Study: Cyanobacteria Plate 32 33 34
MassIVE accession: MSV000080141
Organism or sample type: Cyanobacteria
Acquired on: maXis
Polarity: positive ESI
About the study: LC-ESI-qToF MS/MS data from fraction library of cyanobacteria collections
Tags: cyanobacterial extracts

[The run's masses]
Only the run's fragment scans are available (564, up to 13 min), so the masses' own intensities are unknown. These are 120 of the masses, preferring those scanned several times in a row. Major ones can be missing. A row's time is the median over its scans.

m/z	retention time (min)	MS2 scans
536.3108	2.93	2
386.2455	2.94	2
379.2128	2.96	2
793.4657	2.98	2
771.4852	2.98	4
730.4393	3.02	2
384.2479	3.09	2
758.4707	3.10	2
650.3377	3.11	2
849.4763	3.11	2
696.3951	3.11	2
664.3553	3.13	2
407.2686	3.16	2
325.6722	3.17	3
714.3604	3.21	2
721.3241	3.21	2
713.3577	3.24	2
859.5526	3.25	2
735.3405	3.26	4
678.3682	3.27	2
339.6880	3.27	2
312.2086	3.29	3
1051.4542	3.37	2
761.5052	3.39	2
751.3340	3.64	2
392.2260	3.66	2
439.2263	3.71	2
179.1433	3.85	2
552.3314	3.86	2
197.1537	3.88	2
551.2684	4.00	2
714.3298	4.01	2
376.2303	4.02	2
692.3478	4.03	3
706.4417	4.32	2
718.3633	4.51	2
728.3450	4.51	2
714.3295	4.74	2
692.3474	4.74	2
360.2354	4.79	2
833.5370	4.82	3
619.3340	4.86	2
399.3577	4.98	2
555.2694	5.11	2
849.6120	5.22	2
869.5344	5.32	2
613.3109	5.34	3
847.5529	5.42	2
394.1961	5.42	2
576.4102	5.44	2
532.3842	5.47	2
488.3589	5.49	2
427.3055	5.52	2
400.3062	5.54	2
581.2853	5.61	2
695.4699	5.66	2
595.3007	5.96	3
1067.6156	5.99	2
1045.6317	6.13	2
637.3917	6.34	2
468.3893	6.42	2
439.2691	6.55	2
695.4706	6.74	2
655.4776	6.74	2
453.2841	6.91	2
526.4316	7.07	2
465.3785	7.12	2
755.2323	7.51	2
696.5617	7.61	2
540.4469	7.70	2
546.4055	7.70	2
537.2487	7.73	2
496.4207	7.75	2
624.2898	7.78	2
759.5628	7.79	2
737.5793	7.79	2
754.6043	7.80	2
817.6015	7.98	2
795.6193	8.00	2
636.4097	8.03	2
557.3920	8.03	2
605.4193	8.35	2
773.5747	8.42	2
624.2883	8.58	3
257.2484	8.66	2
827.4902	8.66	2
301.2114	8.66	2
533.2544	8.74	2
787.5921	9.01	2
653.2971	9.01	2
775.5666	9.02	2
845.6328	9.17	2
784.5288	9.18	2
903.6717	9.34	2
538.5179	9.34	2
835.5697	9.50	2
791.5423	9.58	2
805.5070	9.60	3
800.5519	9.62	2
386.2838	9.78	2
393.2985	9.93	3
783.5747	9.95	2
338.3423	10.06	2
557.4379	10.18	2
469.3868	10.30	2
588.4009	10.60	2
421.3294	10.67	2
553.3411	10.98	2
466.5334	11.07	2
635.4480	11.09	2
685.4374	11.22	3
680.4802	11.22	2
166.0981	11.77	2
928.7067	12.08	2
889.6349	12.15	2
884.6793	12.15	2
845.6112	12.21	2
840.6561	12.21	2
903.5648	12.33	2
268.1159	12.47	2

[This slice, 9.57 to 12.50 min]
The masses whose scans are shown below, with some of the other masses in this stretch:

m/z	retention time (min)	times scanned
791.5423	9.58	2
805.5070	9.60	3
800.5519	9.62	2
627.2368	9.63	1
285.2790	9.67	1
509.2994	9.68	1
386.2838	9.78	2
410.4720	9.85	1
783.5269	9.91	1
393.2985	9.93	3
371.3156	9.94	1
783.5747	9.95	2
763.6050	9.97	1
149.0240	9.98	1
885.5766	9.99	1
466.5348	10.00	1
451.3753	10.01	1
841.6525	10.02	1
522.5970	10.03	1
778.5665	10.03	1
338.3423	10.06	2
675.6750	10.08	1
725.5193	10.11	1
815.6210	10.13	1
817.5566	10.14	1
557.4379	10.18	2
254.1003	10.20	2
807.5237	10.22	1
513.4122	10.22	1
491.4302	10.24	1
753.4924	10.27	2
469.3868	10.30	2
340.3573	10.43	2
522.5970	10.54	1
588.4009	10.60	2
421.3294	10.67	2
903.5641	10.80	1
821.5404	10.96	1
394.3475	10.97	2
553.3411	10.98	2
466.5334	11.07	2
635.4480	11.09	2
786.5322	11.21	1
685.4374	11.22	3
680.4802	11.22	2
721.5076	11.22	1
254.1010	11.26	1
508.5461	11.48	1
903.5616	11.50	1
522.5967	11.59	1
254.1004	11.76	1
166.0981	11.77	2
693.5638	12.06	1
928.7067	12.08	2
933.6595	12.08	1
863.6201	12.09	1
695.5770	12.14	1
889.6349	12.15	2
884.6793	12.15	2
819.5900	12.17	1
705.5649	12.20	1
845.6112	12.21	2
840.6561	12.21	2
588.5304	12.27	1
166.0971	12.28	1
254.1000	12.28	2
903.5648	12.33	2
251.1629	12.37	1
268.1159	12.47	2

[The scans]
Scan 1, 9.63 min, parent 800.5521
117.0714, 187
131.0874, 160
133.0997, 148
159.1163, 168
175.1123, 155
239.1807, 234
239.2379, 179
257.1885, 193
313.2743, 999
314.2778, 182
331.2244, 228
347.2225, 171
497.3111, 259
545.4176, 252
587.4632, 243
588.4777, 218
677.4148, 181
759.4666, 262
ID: Tentative composition C43H78NO12+. This ion alone may not settle the call.
Assigned peaks:
  588.4777 = C40H62NO2+
  587.4632 = C37H63O5+
  545.4176 = C34H57O5+
  497.3111 = C27H45O8+
  347.2225 = C21H31O4+
  331.2244 = C21H31O3+
  313.2743 = C19H37O3+
  257.1885 = C18H25O+
  239.2379 = C16H31O+
  239.1807 = C18H23+
  175.1123 = C12H15O+
  159.1163 = C12H15+

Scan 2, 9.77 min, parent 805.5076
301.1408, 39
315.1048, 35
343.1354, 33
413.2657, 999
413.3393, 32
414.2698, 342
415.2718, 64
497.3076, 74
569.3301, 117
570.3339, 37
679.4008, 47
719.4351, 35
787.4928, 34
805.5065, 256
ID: Tentative composition C43H74NaO12+. A better scan would help confirm this.

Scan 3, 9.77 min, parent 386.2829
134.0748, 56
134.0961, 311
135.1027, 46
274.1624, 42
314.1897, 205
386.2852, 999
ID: C28H36N+; most likely C28H35N as [M+H]+. No structure assigned. Likely class: Benzene and substituted derivatives. A better scan would help confirm this.
Assigned peaks:
  386.2852 = C28H36N+ precursor
  314.1897 = C23H24N+
  134.0961 = C9H12N+

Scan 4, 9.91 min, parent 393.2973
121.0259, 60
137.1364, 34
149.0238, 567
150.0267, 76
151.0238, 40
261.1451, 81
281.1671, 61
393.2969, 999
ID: Composition C22H42NaO4+; not identified further. This ion alone may not settle the call.

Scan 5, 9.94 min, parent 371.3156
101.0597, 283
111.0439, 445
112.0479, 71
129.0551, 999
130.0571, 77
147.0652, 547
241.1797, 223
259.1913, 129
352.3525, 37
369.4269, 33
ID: Level 3: C22H42O4 | [M+H]+ | Di(2-ethylhexyl) adipate or isomer | CCCCC(CC)COC(=O)CCCCC(=O)OCC(CC)CCCC.
Assigned peaks:
  259.1913 = C14H27O4+
  241.1797 = C14H25O3+
  147.0652 = C6H11O4+
  129.0551 = C6H9O3+
  111.0439 = C6H7O2+
  101.0597 = C5H9O2+

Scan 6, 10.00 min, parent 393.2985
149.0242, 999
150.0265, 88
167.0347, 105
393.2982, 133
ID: Elutes with scan 5, and together they fit one molecule, C22H42O4, as [M+H]+ there and [M+Na]+ here. The ion is then C22H42NaO4+.

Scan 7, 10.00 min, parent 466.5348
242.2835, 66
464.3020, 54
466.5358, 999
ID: Composition C32H68N+; not identified further.
Assigned peaks:
  466.5358 = C32H68N+ precursor
  242.2835 = C16H36N+

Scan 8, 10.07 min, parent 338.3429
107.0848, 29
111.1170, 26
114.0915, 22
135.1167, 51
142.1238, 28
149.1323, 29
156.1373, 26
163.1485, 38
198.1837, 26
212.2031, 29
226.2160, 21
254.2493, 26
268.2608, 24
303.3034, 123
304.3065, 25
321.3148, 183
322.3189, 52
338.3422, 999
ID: C22H44NO+; most likely C22H43NO as [M+H]+. No structure assigned. Likely class: Fatty Acyls.
Assigned peaks:
  338.3422 = C22H44NO+ precursor
  321.3148 = C22H41O+
  303.3034 = C22H39+
  254.2493 = C16H32NO+
  226.2160 = C14H28NO+
  163.1485 = C12H19+
  156.1373 = C9H18NO+
  149.1323 = C11H17+
  135.1167 = C10H15+
  114.0915 = C6H12NO+
  111.1170 = C8H15+
  107.0848 = C8H11+

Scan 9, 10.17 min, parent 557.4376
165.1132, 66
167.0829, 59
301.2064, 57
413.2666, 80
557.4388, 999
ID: Tentative composition C30H62NaO7+. This ion alone may not settle the call.

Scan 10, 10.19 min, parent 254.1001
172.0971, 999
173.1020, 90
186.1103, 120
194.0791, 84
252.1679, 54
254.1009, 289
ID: C10H17NNaO5+; most likely C10H17NO5 as [M+Na]+. No structure assigned. Likely class: Carboxylic acids and derivatives.
Assigned peaks:
  254.1009 = C10H17NNaO5+ precursor
  194.0791 = C8H13NNaO3+
  172.0971 = C8H14NO3+
Candidates for C10H17NO5 [M+Na]+, with the chance of each:
  0.42 2-[acetyl(2-acetyloxyethyl)amino]ethyl acetate, CC(=O)OCCN(CCOC(C)=O)C(C)=O
  0.04 (2-acetamido-3-acetyloxybutyl) acetate, CC(=O)NC(COC(C)=O)C(C)OC(C)=O
  0.03 CC(=O)OCC(COC(C)=O)N(C)C(C)=O (in silico)
  0.51 not listed

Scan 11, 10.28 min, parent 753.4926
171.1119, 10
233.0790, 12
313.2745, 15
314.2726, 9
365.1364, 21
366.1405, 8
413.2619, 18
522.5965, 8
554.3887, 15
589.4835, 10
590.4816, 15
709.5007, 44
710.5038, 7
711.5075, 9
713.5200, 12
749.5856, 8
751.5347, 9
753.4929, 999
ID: A weak lead: PI O-29:1, C38H73O12P, [M+H]+. A better scan would help confirm this.
Assigned peaks:
  753.4929 = C38H74O12P+ precursor
  709.5007 = C37H74O10P+
  590.4816 = C37H67O3P+•
  589.4835 = C37H65O5+
  313.2745 = C19H37O3+
  233.0790 = C6H18O7P+

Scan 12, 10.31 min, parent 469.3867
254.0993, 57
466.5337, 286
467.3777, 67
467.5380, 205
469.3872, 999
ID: Tentative composition C26H54NaO5+. This ion alone may not settle the call.

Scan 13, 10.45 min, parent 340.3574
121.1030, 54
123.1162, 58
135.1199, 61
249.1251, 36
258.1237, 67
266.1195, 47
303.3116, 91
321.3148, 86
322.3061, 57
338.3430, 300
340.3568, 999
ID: Tentative composition C22H46NO+.

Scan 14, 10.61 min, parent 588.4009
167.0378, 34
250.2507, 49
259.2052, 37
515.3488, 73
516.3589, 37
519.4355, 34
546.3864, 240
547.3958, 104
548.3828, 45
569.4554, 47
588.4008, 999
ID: Formula candidates: C29H60NNaO7P+ 0.46. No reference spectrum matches.

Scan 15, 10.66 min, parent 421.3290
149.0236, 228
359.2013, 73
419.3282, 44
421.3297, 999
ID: Tentative composition C24H46NaO4+.

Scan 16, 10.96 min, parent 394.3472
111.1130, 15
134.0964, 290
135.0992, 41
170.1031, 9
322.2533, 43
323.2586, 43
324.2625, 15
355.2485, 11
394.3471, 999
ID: Likely DODPA, CC(C)(C)CC(C)(C)c1ccc(Nc2ccc(C(C)(C)CC(C)(C)C)cc2)cc1 (C28H43N, [M+H]+). Likely class: Benzene and substituted derivatives.
Assigned peaks:
  394.3471 = C28H44N+ precursor
  323.2586 = C23H33N+•
  322.2533 = C23H32N+
  134.0964 = C9H12N+
Candidates for C28H43N [M+H]+, with the chance of each:
  0.70 DODPA, CC(C)(C)CC(C)(C)c1ccc(Nc2ccc(C(C)(C)CC(C)(C)C)cc2)cc1
  0.12 CCCCCC(C)(C)c1ccc(Nc2ccc(C(C)(C)CCCCC)cc2)cc1
  0.04 CCC(C)(C)C(C)(C)c1ccc(Nc2ccc(C(C)(C)C(C)(C)CC)cc2)cc1
  0.14 not listed

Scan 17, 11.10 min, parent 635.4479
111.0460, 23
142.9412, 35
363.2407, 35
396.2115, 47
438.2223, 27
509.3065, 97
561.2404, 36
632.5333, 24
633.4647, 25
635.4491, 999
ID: Composition C35H64NaO8+; not identified further. A better scan would help confirm this.

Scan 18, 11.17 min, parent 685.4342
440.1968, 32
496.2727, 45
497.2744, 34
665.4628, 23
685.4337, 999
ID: Tentative composition C42H63NaO4P+. This ion alone may not settle the call.

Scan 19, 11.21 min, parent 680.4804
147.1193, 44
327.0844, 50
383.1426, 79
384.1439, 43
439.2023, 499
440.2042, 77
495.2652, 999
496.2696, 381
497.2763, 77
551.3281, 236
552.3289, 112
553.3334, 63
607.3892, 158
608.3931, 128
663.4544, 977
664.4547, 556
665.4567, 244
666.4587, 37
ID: Likely Tris(2,4-di-tert-butylphenyl)phosphate, CC(C)(C)c1ccc(OP(=O)(Oc2ccc(C(C)(C)C)cc2C(C)(C)C)Oc2ccc(C(C)(C)C)cc2C(C)(C)C)c(C(C)(C)C)c1 (C42H63O4P, [M+NH4]+). Likely class: Organic phosphoric acids and derivatives.
Assigned peaks:
  663.4544 = C42H64O4P+
  607.3892 = C38H56O4P+
  551.3281 = C34H48O4P+
  495.2652 = C30H40O4P+
  439.2023 = C26H32O4P+
  383.1426 = C22H24O4P+
Candidates for C42H63O4P [M+NH4]+, with the chance of each:
  0.78 Tris(2,4-di-tert-butylphenyl)phosphate, CC(C)(C)c1ccc(OP(=O)(Oc2ccc(C(C)(C)C)cc2C(C)(C)C)Oc2ccc(C(C)(C)C)cc2C(C)(C)C)c(C(C)(C)C)c1
  0.22 not listed

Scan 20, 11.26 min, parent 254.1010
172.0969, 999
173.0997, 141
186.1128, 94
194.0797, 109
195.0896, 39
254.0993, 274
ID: C10H17NNaO5+; most likely C10H17NO5 as [M+Na]+. No structure assigned.
Assigned peaks:
  254.0993 = C10H17NNaO5+ precursor
  194.0797 = C8H13NNaO3+
  186.1128 = C9H16NO3+
  172.0969 = C8H14NO3+
Candidates for C10H17NO5 [M+Na]+, with the chance of each:
  0.42 2-[acetyl(2-acetyloxyethyl)amino]ethyl acetate, CC(=O)OCCN(CCOC(C)=O)C(C)=O
  0.04 (2-acetamido-3-acetyloxybutyl) acetate, CC(=O)NC(COC(C)=O)C(C)OC(C)=O
  0.03 CC(=O)OCC(COC(C)=O)N(C)C(C)=O (in silico)
  0.51 not listed

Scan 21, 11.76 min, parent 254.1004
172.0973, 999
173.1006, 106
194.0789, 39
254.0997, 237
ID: C10H17NNaO5+; most likely C10H17NO5 as [M+Na]+. No structure assigned. Likely class: Carboxylic acids and derivatives.
Assigned peaks:
  254.0997 = C10H17NNaO5+ precursor
  172.0973 = C8H14NO3+
Candidates for C10H17NO5 [M+Na]+, with the chance of each:
  0.42 2-[acetyl(2-acetyloxyethyl)amino]ethyl acetate, CC(=O)OCCN(CCOC(C)=O)C(C)=O
  0.04 (2-acetamido-3-acetyloxybutyl) acetate, CC(=O)NC(COC(C)=O)C(C)OC(C)=O
  0.03 CC(=O)OCC(COC(C)=O)N(C)C(C)=O (in silico)
  0.51 not listed

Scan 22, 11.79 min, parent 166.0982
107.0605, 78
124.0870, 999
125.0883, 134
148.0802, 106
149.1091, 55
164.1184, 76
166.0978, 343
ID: C8H12N3O+; most likely C8H11N3O as [M+H]+. No structure assigned.
Assigned peaks:
  166.0978 = C8H12N3O+ precursor
  124.0870 = C6H10N3+
  107.0605 = C6H7N2+

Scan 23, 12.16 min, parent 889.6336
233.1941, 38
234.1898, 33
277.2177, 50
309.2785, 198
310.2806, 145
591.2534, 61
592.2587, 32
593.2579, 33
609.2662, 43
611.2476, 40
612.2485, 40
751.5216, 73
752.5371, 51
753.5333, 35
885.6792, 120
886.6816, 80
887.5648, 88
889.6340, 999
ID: Tentative composition C50H90NaO11+. This ion alone may not settle the call.

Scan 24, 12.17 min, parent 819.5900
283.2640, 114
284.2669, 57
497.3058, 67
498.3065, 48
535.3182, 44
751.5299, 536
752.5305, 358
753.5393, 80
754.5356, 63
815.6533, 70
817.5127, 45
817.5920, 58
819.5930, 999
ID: Tentative composition C46H84NaO10+. This ion alone may not settle the call.
Assigned peaks:
  819.5930 = C46H84NaO10+ precursor
  751.5299 = C41H76NaO10+
  497.3058 = C25H46NaO8+
  283.2640 = C18H35O2+

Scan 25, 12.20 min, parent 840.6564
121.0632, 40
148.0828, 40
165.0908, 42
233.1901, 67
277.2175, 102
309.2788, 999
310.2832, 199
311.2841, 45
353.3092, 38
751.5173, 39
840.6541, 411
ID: C48H90NO10+; most likely C48H86O10 as [M+NH4]+. No structure assigned.
Assigned peaks:
  840.6541 = C48H90NO10+ precursor
  309.2788 = C20H37O2+
  277.2175 = C18H29O2+
  233.1901 = C16H25O+
  165.0908 = C10H13O2+
Candidates for C48H86O10 [M+NH4]+, with the chance of each:
  0.22 CCCCCCCCC=CCCCCCCCC(=O)OCCOCCOCCOCCOCCOCCOCCOCCOc1ccc(CCCCCCCC)cc1 (in silico)
  0.78 not listed

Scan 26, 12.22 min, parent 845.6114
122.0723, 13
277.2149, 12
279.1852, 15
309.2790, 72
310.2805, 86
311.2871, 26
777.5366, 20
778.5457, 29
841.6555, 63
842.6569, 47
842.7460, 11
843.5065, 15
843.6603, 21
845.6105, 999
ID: Comes out with scan 25, and together they fit one molecule, C48H86O10, as [M+NH4]+ there and [M+Na]+ here. So this ion is probably C48H86NaO10+.

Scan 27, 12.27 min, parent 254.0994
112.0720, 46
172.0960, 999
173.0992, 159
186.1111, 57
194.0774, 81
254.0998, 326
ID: C10H17NNaO5+; most likely C10H17NO5 as [M+Na]+. No structure assigned. Likely class: Carboxylic acids and derivatives.
Assigned peaks:
  254.0998 = C10H17NNaO5+ precursor
  194.0774 = C8H13NNaO3+
  172.0960 = C8H14NO3+
Candidates for C10H17NO5 [M+Na]+, with the chance of each:
  0.42 2-[acetyl(2-acetyloxyethyl)amino]ethyl acetate, CC(=O)OCCN(CCOC(C)=O)C(C)=O
  0.04 (2-acetamido-3-acetyloxybutyl) acetate, CC(=O)NC(COC(C)=O)C(C)OC(C)=O
  0.03 CC(=O)OCC(COC(C)=O)N(C)C(C)=O (in silico)
  0.51 not listed

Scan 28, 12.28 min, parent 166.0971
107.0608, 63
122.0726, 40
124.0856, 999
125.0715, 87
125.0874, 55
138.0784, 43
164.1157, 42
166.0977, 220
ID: Tentative composition C8H12N3O+. A better scan would help confirm this.

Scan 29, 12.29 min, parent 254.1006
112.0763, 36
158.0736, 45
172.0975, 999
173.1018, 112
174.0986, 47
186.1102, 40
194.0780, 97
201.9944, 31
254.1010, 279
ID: C10H17NNaO5+; most likely C10H17NO5 as [M+Na]+. No structure assigned. Likely class: Carboxylic acids and derivatives.
Assigned peaks:
  254.1010 = C10H17NNaO5+ precursor
  194.0780 = C8H13NNaO3+
  172.0975 = C8H14NO3+
Candidates for C10H17NO5 [M+Na]+, with the chance of each:
  0.42 2-[acetyl(2-acetyloxyethyl)amino]ethyl acetate, CC(=O)OCCN(CCOC(C)=O)C(C)=O
  0.04 (2-acetamido-3-acetyloxybutyl) acetate, CC(=O)NC(COC(C)=O)C(C)OC(C)=O
  0.03 CC(=O)OCC(COC(C)=O)N(C)C(C)=O (in silico)
  0.51 not listed

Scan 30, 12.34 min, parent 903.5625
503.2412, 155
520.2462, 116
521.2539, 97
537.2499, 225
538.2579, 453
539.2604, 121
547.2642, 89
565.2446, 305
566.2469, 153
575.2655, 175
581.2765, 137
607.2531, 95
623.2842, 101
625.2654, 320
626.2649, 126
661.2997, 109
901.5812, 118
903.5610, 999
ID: Tentative composition C55H75N4O7+. A better scan would help confirm this.
Assigned peaks:
  903.5610 = C55H75N4O7+ precursor
  661.2997 = C39H41N4O6+
  625.2654 = C35H37N4O7+
  623.2842 = C36H39N4O6+
  607.2531 = C35H35N4O6+
  581.2765 = C34H37N4O5+
  575.2655 = C35H35N4O4+
  565.2446 = C33H33N4O5+
  547.2642 = C31H37N3O6+•
  537.2499 = C32H33N4O4+
Candidates for C55H74N4O7 [M+H]+, with the chance of each:
  0.14 C=Cc1c(C)c2cc3nc(c4c5nc(cc6[nH]c(cc1[nH]2)c(C)c6CC)C(C)=C5C(=O)OC4(O)C(=O)OC)C(CCC(=O)OCC=C(C)CCCC(C)CCCC(C)CCCC(C)C)C3C
  0.86 not listed

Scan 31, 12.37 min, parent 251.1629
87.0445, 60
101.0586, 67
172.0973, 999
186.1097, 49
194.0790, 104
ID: By mass alone: 87.0445 C4H7O2+. Formula: undetermined. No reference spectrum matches.

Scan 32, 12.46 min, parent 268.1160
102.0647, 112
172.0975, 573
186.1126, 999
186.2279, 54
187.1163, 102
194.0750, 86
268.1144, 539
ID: C11H19NNaO5+; most likely C11H19NO5 as [M+Na]+. No structure assigned. Likely class: Carboxylic acids and derivatives.
Assigned peaks:
  268.1144 = C11H19NNaO5+ precursor
  186.1126 = C9H16NO3+
  172.0975 = C8H14NO3+
Candidates for C11H19NO5 [M+Na]+, with the chance of each:
  0.11 CCC(=O)OCCN(CCOC(C)=O)C(C)=O (in silico)
  0.09 2-[formyl(2-propanoyloxyethyl)amino]ethyl propanoate, CCC(=O)OCCN(C=O)CCOC(=O)CC
  0.80 not listed

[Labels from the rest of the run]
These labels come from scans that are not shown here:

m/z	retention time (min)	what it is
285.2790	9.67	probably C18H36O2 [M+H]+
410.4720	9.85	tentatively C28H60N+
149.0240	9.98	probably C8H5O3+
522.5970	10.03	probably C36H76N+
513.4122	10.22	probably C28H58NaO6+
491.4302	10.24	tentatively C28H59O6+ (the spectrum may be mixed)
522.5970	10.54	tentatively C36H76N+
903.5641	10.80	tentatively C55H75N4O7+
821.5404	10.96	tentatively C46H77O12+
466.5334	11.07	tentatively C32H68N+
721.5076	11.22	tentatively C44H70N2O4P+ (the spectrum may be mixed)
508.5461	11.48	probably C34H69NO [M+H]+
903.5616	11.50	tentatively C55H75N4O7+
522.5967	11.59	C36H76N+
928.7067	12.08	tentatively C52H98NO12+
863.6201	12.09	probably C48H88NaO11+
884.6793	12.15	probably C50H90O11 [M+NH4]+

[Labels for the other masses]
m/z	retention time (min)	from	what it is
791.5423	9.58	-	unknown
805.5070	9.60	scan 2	tentatively C43H74NaO12+
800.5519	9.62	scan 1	tentatively C43H78NO12+
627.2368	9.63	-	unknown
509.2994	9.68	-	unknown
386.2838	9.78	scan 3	probably C28H35N [M+H]+
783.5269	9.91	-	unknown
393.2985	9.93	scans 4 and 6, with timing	probably [M+Na]+ of the molecule that gives 371.3156 (tentatively Di(2-ethylhexyl) adipate or an isomer), usually a lab contaminant
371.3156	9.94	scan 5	tentatively Di(2-ethylhexyl) adipate or an isomer, C22H42O4 [M+H]+, usually a lab contaminant
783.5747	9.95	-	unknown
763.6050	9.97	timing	probably [2M+Na]+ of the molecule that gives 371.3156 (tentatively Di(2-ethylhexyl) adipate or an isomer), usually a lab contaminant
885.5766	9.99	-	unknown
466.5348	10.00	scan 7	C32H68N+
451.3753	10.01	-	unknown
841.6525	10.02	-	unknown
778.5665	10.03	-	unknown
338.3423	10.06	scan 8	probably C22H43NO [M+H]+
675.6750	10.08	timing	probably [2M+H]+ of the molecule that gives 338.3423 (C22H43NO)
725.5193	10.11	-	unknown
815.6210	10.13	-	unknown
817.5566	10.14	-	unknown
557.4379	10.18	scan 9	tentatively C30H62NaO7+
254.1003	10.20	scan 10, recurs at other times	probably C10H17NO5 [M+Na]+ (perhaps background, or a peak's tail)
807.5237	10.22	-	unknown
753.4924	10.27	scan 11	tentatively PI O-29:1, C38H73O12P [M+H]+
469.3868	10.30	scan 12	tentatively C26H54NaO5+
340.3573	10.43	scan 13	tentatively C22H46NO+
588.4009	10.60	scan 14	unknown
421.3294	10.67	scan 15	tentatively C24H46NaO4+
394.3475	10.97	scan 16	likely DODPA, C28H43N [M+H]+, usually a lab contaminant
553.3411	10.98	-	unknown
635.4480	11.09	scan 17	probably C35H64NaO8+
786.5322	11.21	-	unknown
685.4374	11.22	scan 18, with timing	probably [M+Na]+ of the molecule that gives 680.4802 (likely Tris(2,4-di-tert-butylphenyl)phosphate), usually a lab contaminant
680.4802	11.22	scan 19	likely Tris(2,4-di-tert-butylphenyl)phosphate, C42H63O4P [M+NH4]+, usually a lab contaminant
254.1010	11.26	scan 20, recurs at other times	probably C10H17NO5 [M+Na]+ (perhaps background, or a peak's tail)
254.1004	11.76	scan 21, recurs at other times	probably C10H17NO5 [M+Na]+ (perhaps background, or a peak's tail)
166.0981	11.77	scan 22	probably C8H11N3O [M+H]+
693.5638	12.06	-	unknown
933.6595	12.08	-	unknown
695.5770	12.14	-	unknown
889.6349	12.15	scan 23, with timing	probably [M+Na]+ of the molecule that gives 884.6793 (C50H90O11)
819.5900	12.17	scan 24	tentatively C46H84NaO10+
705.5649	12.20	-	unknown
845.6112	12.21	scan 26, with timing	probably [M+Na]+ of the molecule that gives 840.6561 (C48H86O10)
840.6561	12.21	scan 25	probably C48H86O10 [M+NH4]+
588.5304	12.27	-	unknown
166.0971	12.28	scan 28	tentatively C8H12N3O+
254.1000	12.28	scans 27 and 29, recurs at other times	probably C10H17NO5 [M+Na]+ (perhaps background, or a peak's tail)
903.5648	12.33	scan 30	tentatively C55H75N4O7+
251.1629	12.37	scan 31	unknown
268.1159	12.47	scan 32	probably C11H19NO5 [M+Na]+

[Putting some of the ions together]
- At 9.94 min, 3 masses probably come from one molecule, tentatively Di(2-ethylhexyl) adipate or an isomer (C22H42O4), usually a lab contaminant: 371.3156 [M+H]+, 393.2985 [M+Na]+ and 763.6050 [2M+Na]+.
- At 10.06 min, 2 masses probably come from one molecule, C22H43NO: 338.3423 [M+H]+ and 675.6750 [2M+H]+.
- At 11.22 min, 2 masses probably come from one molecule, likely Tris(2,4-di-tert-butylphenyl)phosphate (C42H63O4P), usually a lab contaminant: 680.4802 [M+NH4]+ and 685.4374 [M+Na]+.
- At 12.15 min, 2 masses probably come from one molecule, C50H90O11: 884.6793 [M+NH4]+ and 889.6349 [M+Na]+.
- At 12.21 min, 2 masses probably come from one molecule, C48H86O10: 840.6561 [M+NH4]+ and 845.6112 [M+Na]+.